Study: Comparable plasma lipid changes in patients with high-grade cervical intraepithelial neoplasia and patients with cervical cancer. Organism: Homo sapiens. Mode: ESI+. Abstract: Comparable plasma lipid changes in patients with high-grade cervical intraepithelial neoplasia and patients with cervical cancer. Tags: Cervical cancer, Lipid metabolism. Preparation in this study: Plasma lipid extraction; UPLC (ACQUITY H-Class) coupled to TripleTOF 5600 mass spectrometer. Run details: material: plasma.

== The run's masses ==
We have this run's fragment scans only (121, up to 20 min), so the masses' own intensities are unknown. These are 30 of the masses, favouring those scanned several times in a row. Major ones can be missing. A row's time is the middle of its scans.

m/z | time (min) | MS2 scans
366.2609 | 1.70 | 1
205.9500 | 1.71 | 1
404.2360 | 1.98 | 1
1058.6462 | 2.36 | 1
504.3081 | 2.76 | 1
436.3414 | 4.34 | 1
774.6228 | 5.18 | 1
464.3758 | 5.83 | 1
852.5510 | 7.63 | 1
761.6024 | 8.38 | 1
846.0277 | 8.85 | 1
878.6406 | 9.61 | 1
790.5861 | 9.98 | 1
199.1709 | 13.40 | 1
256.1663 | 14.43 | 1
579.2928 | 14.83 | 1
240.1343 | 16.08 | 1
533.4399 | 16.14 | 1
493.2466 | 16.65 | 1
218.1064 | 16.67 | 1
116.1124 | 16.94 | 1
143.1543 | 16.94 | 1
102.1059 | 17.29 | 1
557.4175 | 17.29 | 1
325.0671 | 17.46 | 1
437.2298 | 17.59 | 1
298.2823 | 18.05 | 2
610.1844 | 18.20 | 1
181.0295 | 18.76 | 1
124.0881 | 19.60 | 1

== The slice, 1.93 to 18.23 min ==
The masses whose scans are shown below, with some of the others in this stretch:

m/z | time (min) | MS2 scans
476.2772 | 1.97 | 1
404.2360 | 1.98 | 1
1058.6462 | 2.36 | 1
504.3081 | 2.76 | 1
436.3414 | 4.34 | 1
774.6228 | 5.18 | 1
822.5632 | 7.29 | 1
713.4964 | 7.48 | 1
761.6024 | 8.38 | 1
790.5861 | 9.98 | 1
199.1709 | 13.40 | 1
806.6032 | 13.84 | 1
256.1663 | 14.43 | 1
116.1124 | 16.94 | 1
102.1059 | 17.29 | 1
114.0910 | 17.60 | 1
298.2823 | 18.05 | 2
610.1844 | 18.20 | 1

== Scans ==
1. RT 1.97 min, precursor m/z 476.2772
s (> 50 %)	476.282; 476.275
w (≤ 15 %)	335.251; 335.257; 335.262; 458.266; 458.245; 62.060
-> Ion formula probably C23H43NO7P+. (p = 0.51).
Assigned peaks: 62.060: C2H8NO+; 335.257: C21H35O3+ loss of C2H8NO4P; 458.266: C23H41NO6P+ loss of H2O; 476.275: precursor; 476.282: precursor

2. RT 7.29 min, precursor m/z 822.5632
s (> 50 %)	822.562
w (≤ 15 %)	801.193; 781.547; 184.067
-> Ion formula probably C46H81NO9P+.

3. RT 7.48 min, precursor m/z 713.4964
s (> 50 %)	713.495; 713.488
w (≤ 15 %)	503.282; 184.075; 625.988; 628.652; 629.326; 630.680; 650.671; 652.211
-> Ion formula probably C37H75KN2O6P+. This ion alone may not settle the call.

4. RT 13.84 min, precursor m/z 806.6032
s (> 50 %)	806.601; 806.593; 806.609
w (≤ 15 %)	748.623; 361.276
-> Ion formula probably C47H85NO7P+. A better scan would help confirm this.

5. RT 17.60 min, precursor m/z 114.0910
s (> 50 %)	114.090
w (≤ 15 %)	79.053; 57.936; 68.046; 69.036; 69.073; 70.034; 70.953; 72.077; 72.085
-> Likely formula C6H11NO ([M+H]+, ion C6H12NO+).

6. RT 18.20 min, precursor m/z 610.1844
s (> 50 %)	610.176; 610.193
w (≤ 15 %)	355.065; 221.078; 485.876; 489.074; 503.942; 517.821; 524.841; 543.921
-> Likely siloxane background ion. A better scan would help confirm this. (p = 0.84)

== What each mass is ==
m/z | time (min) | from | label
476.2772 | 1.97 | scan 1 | tentatively C23H43NO7P+
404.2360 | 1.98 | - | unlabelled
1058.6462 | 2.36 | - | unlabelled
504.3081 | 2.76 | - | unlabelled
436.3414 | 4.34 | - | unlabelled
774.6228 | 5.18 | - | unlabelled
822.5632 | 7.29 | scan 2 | tentatively C46H81NO9P+
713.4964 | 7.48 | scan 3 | tentatively C37H75KN2O6P+
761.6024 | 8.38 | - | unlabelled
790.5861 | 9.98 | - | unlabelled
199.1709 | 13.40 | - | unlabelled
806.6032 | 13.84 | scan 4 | tentatively C47H85NO7P+
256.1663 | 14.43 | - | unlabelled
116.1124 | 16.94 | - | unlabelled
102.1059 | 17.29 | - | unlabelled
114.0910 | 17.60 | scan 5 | probably C6H11NO [M+H]+
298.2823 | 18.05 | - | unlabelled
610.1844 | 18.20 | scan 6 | probably a siloxane background ion